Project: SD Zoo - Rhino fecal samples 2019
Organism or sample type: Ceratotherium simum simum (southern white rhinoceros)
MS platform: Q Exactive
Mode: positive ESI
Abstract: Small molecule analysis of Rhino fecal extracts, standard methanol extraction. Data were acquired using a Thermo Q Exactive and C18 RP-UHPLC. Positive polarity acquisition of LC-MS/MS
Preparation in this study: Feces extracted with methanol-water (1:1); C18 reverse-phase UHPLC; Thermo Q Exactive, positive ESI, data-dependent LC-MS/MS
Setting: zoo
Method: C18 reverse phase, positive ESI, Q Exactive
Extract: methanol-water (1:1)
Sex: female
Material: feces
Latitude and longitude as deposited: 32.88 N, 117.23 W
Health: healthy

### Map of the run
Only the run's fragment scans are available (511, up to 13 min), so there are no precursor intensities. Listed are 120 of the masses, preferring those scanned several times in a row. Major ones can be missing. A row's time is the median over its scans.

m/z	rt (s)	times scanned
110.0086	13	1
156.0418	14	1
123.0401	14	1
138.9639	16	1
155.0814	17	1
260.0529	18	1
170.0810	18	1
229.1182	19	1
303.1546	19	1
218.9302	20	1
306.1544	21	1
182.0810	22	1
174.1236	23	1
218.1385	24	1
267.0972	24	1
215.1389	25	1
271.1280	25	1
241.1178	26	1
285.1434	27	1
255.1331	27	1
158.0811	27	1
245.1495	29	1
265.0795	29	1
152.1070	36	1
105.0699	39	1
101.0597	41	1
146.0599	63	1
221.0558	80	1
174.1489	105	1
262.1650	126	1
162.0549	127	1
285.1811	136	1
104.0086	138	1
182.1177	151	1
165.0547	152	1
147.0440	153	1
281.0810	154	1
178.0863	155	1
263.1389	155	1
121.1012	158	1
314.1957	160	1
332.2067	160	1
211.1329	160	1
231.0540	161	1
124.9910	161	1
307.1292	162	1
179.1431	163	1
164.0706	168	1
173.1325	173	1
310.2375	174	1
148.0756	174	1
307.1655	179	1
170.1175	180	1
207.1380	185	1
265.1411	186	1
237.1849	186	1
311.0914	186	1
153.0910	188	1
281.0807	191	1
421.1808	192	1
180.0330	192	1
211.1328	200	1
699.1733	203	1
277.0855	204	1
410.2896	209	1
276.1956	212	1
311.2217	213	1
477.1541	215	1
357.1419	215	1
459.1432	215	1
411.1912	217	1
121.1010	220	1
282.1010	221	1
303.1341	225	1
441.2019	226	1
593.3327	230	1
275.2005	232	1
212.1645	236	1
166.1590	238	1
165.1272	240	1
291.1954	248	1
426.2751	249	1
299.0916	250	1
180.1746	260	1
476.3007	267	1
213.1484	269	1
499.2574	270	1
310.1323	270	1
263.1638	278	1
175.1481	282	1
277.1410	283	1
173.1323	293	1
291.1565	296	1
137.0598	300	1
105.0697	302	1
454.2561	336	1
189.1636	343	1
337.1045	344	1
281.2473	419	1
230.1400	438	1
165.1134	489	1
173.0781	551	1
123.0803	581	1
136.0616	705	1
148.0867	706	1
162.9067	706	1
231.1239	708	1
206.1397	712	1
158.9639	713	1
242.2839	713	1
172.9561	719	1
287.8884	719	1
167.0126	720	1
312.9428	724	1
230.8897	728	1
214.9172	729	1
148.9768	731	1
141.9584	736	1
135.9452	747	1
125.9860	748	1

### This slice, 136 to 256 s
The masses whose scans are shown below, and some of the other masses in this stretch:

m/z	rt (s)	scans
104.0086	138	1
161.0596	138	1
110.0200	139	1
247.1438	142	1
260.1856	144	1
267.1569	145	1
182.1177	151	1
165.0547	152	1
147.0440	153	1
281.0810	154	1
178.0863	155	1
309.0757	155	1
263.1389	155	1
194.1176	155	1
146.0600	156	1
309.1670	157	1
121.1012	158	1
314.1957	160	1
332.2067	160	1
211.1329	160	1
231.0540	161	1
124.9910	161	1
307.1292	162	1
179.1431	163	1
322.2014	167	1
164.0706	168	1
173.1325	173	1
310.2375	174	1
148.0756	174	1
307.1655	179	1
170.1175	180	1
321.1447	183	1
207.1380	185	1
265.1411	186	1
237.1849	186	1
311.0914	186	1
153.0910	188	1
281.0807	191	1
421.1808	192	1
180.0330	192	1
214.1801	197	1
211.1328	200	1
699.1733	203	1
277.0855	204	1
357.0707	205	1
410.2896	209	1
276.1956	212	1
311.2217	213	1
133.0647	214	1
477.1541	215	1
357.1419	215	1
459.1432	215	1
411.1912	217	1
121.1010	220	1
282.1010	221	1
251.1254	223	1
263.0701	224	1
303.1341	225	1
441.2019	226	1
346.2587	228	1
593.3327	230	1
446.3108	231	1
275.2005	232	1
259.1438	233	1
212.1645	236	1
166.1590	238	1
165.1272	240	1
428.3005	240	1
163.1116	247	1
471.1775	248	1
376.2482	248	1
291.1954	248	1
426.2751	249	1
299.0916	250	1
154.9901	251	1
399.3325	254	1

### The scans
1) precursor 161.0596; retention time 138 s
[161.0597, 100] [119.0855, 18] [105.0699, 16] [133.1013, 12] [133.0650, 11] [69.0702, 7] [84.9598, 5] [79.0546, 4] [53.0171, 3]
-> Ion formula C10H9O2+; adduct and structure open.

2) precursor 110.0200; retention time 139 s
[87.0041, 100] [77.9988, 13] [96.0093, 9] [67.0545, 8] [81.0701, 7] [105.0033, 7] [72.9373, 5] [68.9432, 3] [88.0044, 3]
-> Reads as inorganic or metal-containing ion. This scan alone may not settle the call. (p = 0.90)

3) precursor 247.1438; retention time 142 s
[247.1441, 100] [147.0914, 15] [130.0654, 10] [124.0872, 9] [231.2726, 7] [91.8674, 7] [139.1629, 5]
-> Ion formula C14H19N2O2+; adduct and structure open. This scan alone may not settle the call.

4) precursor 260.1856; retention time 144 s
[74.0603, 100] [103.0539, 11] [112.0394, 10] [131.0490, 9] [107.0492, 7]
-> Ion formula probably C13H26NO4+. (p = 0.86).
Peak formulas, by exact mass: 131.0490 = C9H7O+ | 112.0394 = C5H6NO2+ | 107.0492 = C7H7O+ | 103.0539 = C8H7+ | 74.0603 = C3H8NO+ loss of C10H18O3

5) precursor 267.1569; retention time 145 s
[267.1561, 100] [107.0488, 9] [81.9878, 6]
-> Ion formula probably C13H24NaO4+. This scan alone may not settle the call. (p = 0.83).
Chance of each structure for C13H24O4 [M+Na]+: Brassylic acid, O=C(O)CCCCCCCCCCCC(=O)O (0.15) | none of these (0.85)
Peak formulas, by exact mass: 267.1561 = C13H24NaO4+ precursor | 107.0488 = C7H7O+

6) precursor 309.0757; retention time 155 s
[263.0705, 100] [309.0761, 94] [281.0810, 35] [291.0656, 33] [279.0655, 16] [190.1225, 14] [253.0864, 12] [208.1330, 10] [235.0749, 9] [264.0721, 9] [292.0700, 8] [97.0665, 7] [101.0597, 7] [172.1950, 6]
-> C18H13O5+; most likely C18H12O5 as [M+H]+. No structure assigned. (p = 0.75).
Chance of each structure for C18H12O5 [M+H]+: 4,9,11-trihydroxy-2-methyl-11H-benzo[b]fluorene-5,10-dione, Cc1cc(O)c2c(c1)C(O)C1=C2C(=O)c2cccc(O)c2C1=O (0.06) | Lagumycin B, Cc1cc(O)c2c(c1)COC1=C2C(=O)c2cccc(O)c2C1=O (0.05) | none of these (0.89)
Peak formulas, by exact mass: 309.0761 = C18H13O5+ precursor | 291.0656 = C18H11O4+ loss of H2O | 281.0810 = C17H13O4+ loss of CO | 279.0655 = C17H11O4+ loss of CH2O | 263.0705 = C17H11O3+ loss of CH2O2 | 253.0864 = C16H13O3+ loss of C2O2 | 235.0749 = C16H11O2+ loss of C2H2O3

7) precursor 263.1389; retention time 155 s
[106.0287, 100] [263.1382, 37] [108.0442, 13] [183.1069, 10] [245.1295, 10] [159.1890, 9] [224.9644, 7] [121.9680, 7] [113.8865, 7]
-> C14H19N2O3+; most likely C14H18N2O3 as [M+H]+. No structure assigned. (p = 0.97). Likely class: Pyridines and derivatives.
Chance of each structure for C14H18N2O3 [M+H]+: 3-[1-(pyridine-3-carbonyl)piperidin-3-yl]propanoic acid, O=C(O)CCC1CCCN(C(=O)c2cccnc2)C1 (0.23) | 3-[1-(pyridine-3-carbonyl)piperidin-4-yl]propanoic acid, O=C(O)CCC1CCN(C(=O)c2cccnc2)CC1 (0.06) | none of these (0.71)
Peak formulas, by exact mass: 263.1382 = C14H19N2O3+ precursor | 108.0442 = C6H6NO+ loss of C8H13NO2 | 106.0287 = C6H4NO+ loss of C8H15NO2

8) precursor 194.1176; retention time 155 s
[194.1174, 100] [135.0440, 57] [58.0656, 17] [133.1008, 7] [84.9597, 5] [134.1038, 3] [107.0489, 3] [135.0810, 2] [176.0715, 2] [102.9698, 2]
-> Tentatively (4-carboxyphenyl)methyl-trimethylazanium, C[N+](C)(C)Cc1ccc(C(=O)O)cc1 (C11H16NO2, [M]+). (p = 0.55).
Chance of each structure for C11H16NO2 [M]+: (4-carboxyphenyl)methyl-trimethylazanium, C[N+](C)(C)Cc1ccc(C(=O)O)cc1 (0.55) | (3-carboxyphenyl)methyl-trimethylazanium, C[N+](C)(C)Cc1cccc(C(=O)O)c1 (0.06) | none of these (0.39)
Peak formulas, by exact mass: 194.1174 = C11H16NO2+ precursor | 135.0810 = C9H11O+ loss of C2H5NO | 135.0440 = C8H7O2+ loss of C3H9N | 133.1008 = C10H13+ loss of CH3NO2 | 107.0489 = C7H7O+ loss of C4H9NO | 58.0656 = C3H8N+ loss of C8H8O2

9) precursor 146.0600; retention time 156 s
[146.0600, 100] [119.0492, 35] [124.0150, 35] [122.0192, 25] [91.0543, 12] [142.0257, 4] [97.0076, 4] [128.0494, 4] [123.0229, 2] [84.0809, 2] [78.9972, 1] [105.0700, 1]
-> Ion formula C9H8NO+; adduct and structure open.

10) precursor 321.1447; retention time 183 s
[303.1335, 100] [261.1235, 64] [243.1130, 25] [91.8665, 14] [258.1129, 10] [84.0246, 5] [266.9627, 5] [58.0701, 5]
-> C16H21N2O5+; most likely C16H20N2O5 as [M+H]+. No structure assigned. (p = 0.80).
Peak formulas, by exact mass: 303.1335 = C16H19N2O4+ loss of H2O | 261.1235 = C14H17N2O3+ loss of C2H4O2 | 258.1129 = C15H16NO3+ loss of CH5NO2 | 243.1130 = C14H15N2O2+ loss of C2H6O3

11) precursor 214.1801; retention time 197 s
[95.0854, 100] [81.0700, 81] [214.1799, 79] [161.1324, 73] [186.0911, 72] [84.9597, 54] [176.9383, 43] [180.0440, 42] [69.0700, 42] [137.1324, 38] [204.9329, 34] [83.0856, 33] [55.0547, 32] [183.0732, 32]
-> Ion formula C12H24NO2+; adduct and structure open. (p = 0.97).
Peak formulas, by exact mass: 214.1799 = C12H24NO2+ precursor | 161.1324 = C12H17+ loss of 2 H2O + NH3 | 137.1324 = C10H17+ loss of C2H7NO2 | 95.0854 = C7H11+ loss of C5H13NO2 | 83.0856 = C6H11+ loss of C6H13NO2 | 81.0700 = C6H9+ loss of C6H15NO2 | 69.0700 = C5H9+ loss of C7H15NO2 | 55.0547 = C4H7+ loss of C8H17NO2

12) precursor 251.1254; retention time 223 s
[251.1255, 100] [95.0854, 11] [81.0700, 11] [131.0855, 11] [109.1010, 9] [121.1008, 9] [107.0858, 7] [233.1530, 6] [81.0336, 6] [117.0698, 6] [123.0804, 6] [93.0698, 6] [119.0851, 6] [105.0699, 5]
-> C12H20NaO4+; most likely C12H20O4 as [M+Na]+. No structure assigned. (p = 0.71).
Peak formulas, by exact mass: 251.1255 = C12H20NaO4+ precursor | 131.0855 = C10H11+ | 123.0804 = C8H11O+ loss of C4H9NaO3 | 121.1008 = C9H13+ loss of C3H7NaO4 | 119.0851 = C9H11+ | 117.0698 = C9H9+ | 109.1010 = C8H13+ loss of C4H7NaO4 | 107.0858 = C8H11+ loss of C4H9NaO4 | 105.0699 = C8H9+ | 95.0854 = C7H11+ loss of C5H9NaO4 | 93.0698 = C7H9+ loss of C5H11NaO4 | 81.0700 = C6H9+ loss of C6H11NaO4 | 81.0336 = C5H5O+ loss of C7H15NaO3

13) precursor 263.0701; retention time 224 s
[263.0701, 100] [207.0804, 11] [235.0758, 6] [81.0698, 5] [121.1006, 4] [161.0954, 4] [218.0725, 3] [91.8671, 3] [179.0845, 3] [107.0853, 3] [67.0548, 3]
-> Ion formula probably C17H11O3+. (p = 0.71).
Peak formulas, by exact mass: 263.0701 = C17H11O3+ precursor | 235.0758 = C16H11O2+ loss of CO | 218.0725 = C16H10O+• | 207.0804 = C15H11O+ loss of C2O2 | 179.0845 = C14H11+ loss of C3O3

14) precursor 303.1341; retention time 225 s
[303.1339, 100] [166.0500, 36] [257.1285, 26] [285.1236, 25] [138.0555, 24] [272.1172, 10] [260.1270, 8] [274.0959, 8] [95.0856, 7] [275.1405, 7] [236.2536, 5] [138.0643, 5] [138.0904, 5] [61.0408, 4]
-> C16H19N2O4+; most likely C16H18N2O4 as [M+H]+. No structure assigned. (p = 0.85).
Peak formulas, by exact mass: 303.1339 = C16H19N2O4+ precursor | 285.1236 = C16H17N2O3+ loss of H2O | 257.1285 = C15H17N2O2+ loss of CH2O2 | 166.0500 = C8H8NO3+ loss of C8H11NO | 138.0904 = C8H12NO+ loss of C8H7NO3 | 138.0555 = C7H8NO2+ loss of C9H11NO2 | 95.0856 = C7H11+

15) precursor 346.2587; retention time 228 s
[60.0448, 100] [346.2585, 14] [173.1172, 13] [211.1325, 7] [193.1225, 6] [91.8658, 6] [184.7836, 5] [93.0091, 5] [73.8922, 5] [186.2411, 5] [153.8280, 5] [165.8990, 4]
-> Ion formula probably C18H36NO5+. This scan alone may not settle the call. (p = 0.75).
Peak formulas, by exact mass: 346.2585 = C18H36NO5+ precursor | 173.1172 = C9H17O3+ loss of C9H19NO2 | 60.0448 = C2H6NO+

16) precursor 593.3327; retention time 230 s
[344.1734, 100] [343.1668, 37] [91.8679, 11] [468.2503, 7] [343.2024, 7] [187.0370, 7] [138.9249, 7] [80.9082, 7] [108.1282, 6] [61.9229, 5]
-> C33H45N4O6+; most likely C33H44N4O6 as [M+H]+. No structure assigned. (p = 0.82). Likely class: Tetrapyrroles and derivatives. This scan alone may not settle the call.
Chance of each structure for C33H44N4O6 [M+H]+: CCC1=C(C)C(=O)NC1CC1=NC(=Cc2[nH]c(CC3NC(=O)C(CC)C3C)c(C)c2CCC(=O)O)C(CCC(=O)O)=C1C (in silico) (0.10) | CCC=C(C)C(Cc1[nH]c(C=C2N=C(CC3NC(=O)C(C)=C3CC)C(C)=C2CCC(=O)O)c(CCC(=O)O)c1C)NC=O (0.03) | none of these (0.87)
Peak formulas, by exact mass: 468.2503 = C26H34N3O5+ loss of C7H11NO | 344.1734 = C19H24N2O4+• | 343.2024 = C20H27N2O3+ | 343.1668 = C22H21N3O+•

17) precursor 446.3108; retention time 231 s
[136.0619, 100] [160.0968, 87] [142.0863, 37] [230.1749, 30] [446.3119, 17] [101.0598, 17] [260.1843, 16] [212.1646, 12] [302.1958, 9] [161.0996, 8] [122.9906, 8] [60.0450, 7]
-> Ion formula probably C23H44NO7+. (p = 0.54).
Chance of each structure for C23H43NO7 [M+H]+: CCC1CCC(C)C(OC2C(C)CC(C)C(OC3OCC(C)(O)C(NC)C3O)C2O)O1 (0.33) | none of these (0.67)
Peak formulas, by exact mass: 446.3119 = C23H44NO7+ precursor | 302.1958 = C15H28NO5+ loss of C8H16O2 | 230.1749 = C12H24NO3+ | 212.1646 = C12H22NO2+ | 160.0968 = C7H14NO3+ | 142.0863 = C7H12NO2+ | 101.0598 = C5H9O2+ | 60.0450 = C2H6NO+

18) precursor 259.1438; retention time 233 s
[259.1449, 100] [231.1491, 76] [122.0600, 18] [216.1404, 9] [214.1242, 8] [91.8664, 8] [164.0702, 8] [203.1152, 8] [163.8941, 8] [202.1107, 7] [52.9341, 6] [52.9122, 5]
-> Ion formula C15H19N2O2+; adduct and structure open. This scan alone may not settle the call. (p = 0.96).
Chance of each structure for C15H18N2O2 [M+H]+: COc1ccc(N2N=C3CCCCCC3C2=O)cc1 (0.07) | 1-phenyl-3-piperidin-1-ylpyrrolidine-2,5-dione, O=C1CC(N2CCCCC2)C(=O)N1c1ccccc1 (0.04) | none of these (0.89)
Peak formulas, by exact mass: 259.1449 = C15H19N2O2+ precursor | 231.1491 = C14H19N2O+ loss of CO | 164.0702 = C9H10NO2+ loss of C6H9N | 122.0600 = C7H8NO+ loss of C8H11NO

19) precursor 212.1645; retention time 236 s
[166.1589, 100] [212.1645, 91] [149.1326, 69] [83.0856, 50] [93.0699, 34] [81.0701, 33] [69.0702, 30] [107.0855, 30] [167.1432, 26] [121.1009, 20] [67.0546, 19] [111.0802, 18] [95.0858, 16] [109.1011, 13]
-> Level 3: related to the [M+H-H2O]+ ion of Dodecanedioic acid, O=C(O)CCCCCCCCCCC(=O)O, with +HN -O (-0.9840 Da). That gives C12H22NO2+. The formula is firmer than the structure.
Peak formulas, by exact mass: 212.1645 = C12H22NO2+ precursor | 167.1432 = C11H19O+ loss of CH3NO | 166.1589 = C11H20N+ loss of CH2O2 | 149.1326 = C11H17+ loss of CH5NO2 | 121.1009 = C9H13+ loss of C3H9NO2 | 111.0802 = C7H11O+ loss of C5H11NO | 109.1011 = C8H13+ loss of C4H9NO2 | 107.0855 = C8H11+ loss of C4H11NO2 | 95.0858 = C7H11+ loss of C5H11NO2 | 93.0699 = C7H9+ loss of C5H13NO2 | 83.0856 = C6H11+ loss of C6H11NO2 | 81.0701 = C6H9+ loss of C6H13NO2 | 69.0702 = C5H9+ loss of C7H13NO2 | 67.0546 = C5H7+ loss of C7H15NO2

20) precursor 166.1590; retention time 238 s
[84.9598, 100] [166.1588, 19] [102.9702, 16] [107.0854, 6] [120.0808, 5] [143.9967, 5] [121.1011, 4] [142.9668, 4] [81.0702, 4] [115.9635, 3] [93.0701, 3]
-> Ion formula C11H20N+; adduct and structure open. May be an in-source fragment. Much of the strong signal is not assigned to this ion.

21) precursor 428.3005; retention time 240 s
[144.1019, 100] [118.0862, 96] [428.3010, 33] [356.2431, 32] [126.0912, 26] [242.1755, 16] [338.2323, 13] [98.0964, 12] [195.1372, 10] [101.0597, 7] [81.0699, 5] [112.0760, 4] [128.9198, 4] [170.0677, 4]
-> Ion formula probably C23H42NO6+. (p = 0.70).
Peak formulas, by exact mass: 428.3010 = C23H42NO6+ precursor | 356.2431 = C19H34NO5+ loss of C4H8O | 338.2323 = C19H32NO4+ loss of C4H10O2 | 242.1755 = C13H24NO3+ loss of C10H18O3 | 195.1372 = C12H19O2+ | 144.1019 = C7H14NO2+ | 126.0912 = C7H12NO+ | 118.0862 = C5H12NO2+ | 112.0760 = C6H10NO+ | 101.0597 = C5H9O2+ | 98.0964 = C6H12N+ | 81.0699 = C6H9+

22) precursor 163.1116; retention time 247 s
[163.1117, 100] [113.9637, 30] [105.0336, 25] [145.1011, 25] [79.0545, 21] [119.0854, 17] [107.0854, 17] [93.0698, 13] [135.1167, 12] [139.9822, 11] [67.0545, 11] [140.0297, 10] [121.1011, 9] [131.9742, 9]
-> Ion formula C11H15O+; adduct and structure open. (p = 1.00).
Peak formulas, by exact mass: 163.1117 = C11H15O+ precursor | 145.1011 = C11H13+ loss of H2O | 135.1167 = C10H15+ loss of CO | 121.1011 = C9H13+ loss of C2H2O | 119.0854 = C9H11+ loss of C2H4O | 107.0854 = C8H11+ loss of C3H4O | 105.0336 = C7H5O+ loss of C4H10 | 93.0698 = C7H9+ loss of C4H6O | 79.0545 = C6H7+ loss of C5H8O | 67.0545 = C5H7+ loss of C6H8O

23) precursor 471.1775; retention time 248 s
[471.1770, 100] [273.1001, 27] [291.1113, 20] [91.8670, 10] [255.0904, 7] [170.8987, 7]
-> Ion formula C27H28NaO6+; adduct and structure open. Another ion of the same compound would help confirm this.

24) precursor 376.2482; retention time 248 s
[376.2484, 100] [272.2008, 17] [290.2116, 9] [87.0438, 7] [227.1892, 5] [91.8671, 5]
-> Ion formula probably C22H34NO4+. (p = 0.70).
Peak formulas, by exact mass: 376.2484 = C22H34NO4+ precursor | 290.2116 = C18H28NO2+ loss of C4H6O2 | 272.2008 = C18H26NO+ loss of C4H8O3 | 87.0438 = C4H7O2+

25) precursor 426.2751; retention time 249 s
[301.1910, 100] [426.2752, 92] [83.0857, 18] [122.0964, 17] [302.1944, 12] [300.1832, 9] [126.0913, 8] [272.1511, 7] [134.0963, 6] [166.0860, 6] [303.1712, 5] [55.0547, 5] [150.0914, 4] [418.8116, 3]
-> Ion formula probably C25H36N3O3+. (p = 0.69).
Peak formulas, by exact mass: 426.2752 = C25H36N3O3+ precursor | 303.1712 = C17H23N2O3+ loss of C8H13N | 301.1910 = C18H25N2O2+ loss of C7H11NO | 166.0860 = C9H12NO2+ | 134.0963 = C9H12N+ | 126.0913 = C7H12NO+ | 122.0964 = C8H12N+ | 83.0857 = C6H11+ | 55.0547 = C4H7+

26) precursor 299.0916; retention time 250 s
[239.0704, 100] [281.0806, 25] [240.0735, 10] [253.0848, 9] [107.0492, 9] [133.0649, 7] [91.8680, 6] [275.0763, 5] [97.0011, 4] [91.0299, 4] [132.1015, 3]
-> C17H15O5+; most likely C17H14O5 as [M+H]+. No structure assigned. (p = 0.90).
Chance of each structure for C17H14O5 [M+H]+: 3-(1,8-dihydroxy-9-oxo-10H-anthracen-2-yl)propanoic acid, O=C(O)CCc1ccc2c(c1O)C(=O)c1c(O)cccc1C2 (0.13) | none of these (0.87)
Peak formulas, by exact mass: 281.0806 = C17H13O4+ loss of H2O | 239.0704 = C15H11O3+ loss of C2H4O2 | 133.0649 = C9H9O+ loss of C8H6O4 | 107.0492 = C7H7O+ loss of C10H8O4

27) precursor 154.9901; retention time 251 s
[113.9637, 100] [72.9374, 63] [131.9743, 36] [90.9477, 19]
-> Reads as inorganic or metal-containing ion. (p = 0.80)

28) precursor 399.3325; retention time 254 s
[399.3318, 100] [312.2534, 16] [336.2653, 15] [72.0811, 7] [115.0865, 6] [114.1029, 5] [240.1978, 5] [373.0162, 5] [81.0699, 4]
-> C21H43N4O3+; most likely C21H42N4O3 as [M+H]+. No structure assigned. (p = 0.86).
Peak formulas, by exact mass: 399.3318 = C21H43N4O3+ precursor | 336.2653 = C19H34N3O2+ | 312.2534 = C18H34NO3+ loss of C3H9N3 | 115.0865 = C5H11N2O+ | 114.1029 = C5H12N3+ | 81.0699 = C6H9+ | 72.0811 = C4H10N+

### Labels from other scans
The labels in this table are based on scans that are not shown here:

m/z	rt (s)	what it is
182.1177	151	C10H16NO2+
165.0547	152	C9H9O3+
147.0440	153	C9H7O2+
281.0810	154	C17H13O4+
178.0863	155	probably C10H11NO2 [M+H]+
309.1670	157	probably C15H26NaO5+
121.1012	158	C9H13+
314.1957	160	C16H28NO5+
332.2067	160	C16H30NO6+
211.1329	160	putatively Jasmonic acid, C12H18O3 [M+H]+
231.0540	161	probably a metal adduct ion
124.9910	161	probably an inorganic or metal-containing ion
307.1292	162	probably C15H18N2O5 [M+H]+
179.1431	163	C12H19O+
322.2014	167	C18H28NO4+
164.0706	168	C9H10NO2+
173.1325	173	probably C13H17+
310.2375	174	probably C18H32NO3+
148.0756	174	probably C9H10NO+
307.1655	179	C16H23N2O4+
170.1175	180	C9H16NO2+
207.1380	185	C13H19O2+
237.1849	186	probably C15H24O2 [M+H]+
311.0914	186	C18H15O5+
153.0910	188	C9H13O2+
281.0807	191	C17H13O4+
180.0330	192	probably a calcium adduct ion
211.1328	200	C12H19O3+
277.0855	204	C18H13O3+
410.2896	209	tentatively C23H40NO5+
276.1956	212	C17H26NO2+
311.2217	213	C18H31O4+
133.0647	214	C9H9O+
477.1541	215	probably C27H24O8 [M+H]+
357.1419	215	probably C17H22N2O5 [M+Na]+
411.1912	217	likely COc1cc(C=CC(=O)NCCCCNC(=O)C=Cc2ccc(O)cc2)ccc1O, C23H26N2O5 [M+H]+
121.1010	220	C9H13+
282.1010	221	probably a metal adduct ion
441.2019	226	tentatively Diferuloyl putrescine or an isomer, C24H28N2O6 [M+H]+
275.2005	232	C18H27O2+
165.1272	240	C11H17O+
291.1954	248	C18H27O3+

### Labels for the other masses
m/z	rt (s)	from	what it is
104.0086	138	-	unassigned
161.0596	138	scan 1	probably C10H9O2+
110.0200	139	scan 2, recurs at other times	probably an inorganic or metal-containing ion (perhaps background, or a peak's tail)
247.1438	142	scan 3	probably C14H19N2O2+
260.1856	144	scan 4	tentatively C13H26NO4+
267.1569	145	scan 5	tentatively C13H24NaO4+
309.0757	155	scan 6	probably C18H12O5 [M+H]+
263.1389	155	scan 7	probably C14H18N2O3 [M+H]+
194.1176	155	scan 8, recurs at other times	tentatively (4-carboxyphenyl)methyl-trimethylazanium, C11H16NO2 [M]+, usually a lab contaminant (perhaps background, or a peak's tail)
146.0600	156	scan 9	probably C9H8NO+
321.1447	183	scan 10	probably C16H20N2O5 [M+H]+
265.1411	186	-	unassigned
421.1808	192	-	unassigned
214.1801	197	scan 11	C12H24NO2+
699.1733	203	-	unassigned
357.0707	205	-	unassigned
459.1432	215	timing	probably [M+H-H2O]+ of the molecule that gives 477.1541 (C27H24O8)
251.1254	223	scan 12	probably C12H20O4 [M+Na]+
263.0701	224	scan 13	tentatively C17H11O3+
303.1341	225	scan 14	probably C16H18N2O4 [M+H]+
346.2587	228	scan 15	tentatively C18H36NO5+
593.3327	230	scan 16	probably C33H44N4O6 [M+H]+
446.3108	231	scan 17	tentatively C23H44NO7+
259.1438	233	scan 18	probably C15H19N2O2+
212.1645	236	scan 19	C12H22NO2+
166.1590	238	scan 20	probably C11H20N+ (the spectrum may be mixed)
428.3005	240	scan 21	tentatively C23H42NO6+
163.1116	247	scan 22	C11H15O+
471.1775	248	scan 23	probably C27H28NaO6+
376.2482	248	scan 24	tentatively C22H34NO4+
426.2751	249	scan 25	tentatively C25H36N3O3+
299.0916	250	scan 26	probably C17H14O5 [M+H]+
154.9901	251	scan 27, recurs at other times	probably an inorganic or metal-containing ion (perhaps background, or a peak's tail)
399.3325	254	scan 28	probably C21H42N4O3 [M+H]+

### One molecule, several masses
- At 215 s, 2 masses probably come from one molecule, C27H24O8: 477.1541 [M+H]+ and 459.1432 [M+H-H2O]+.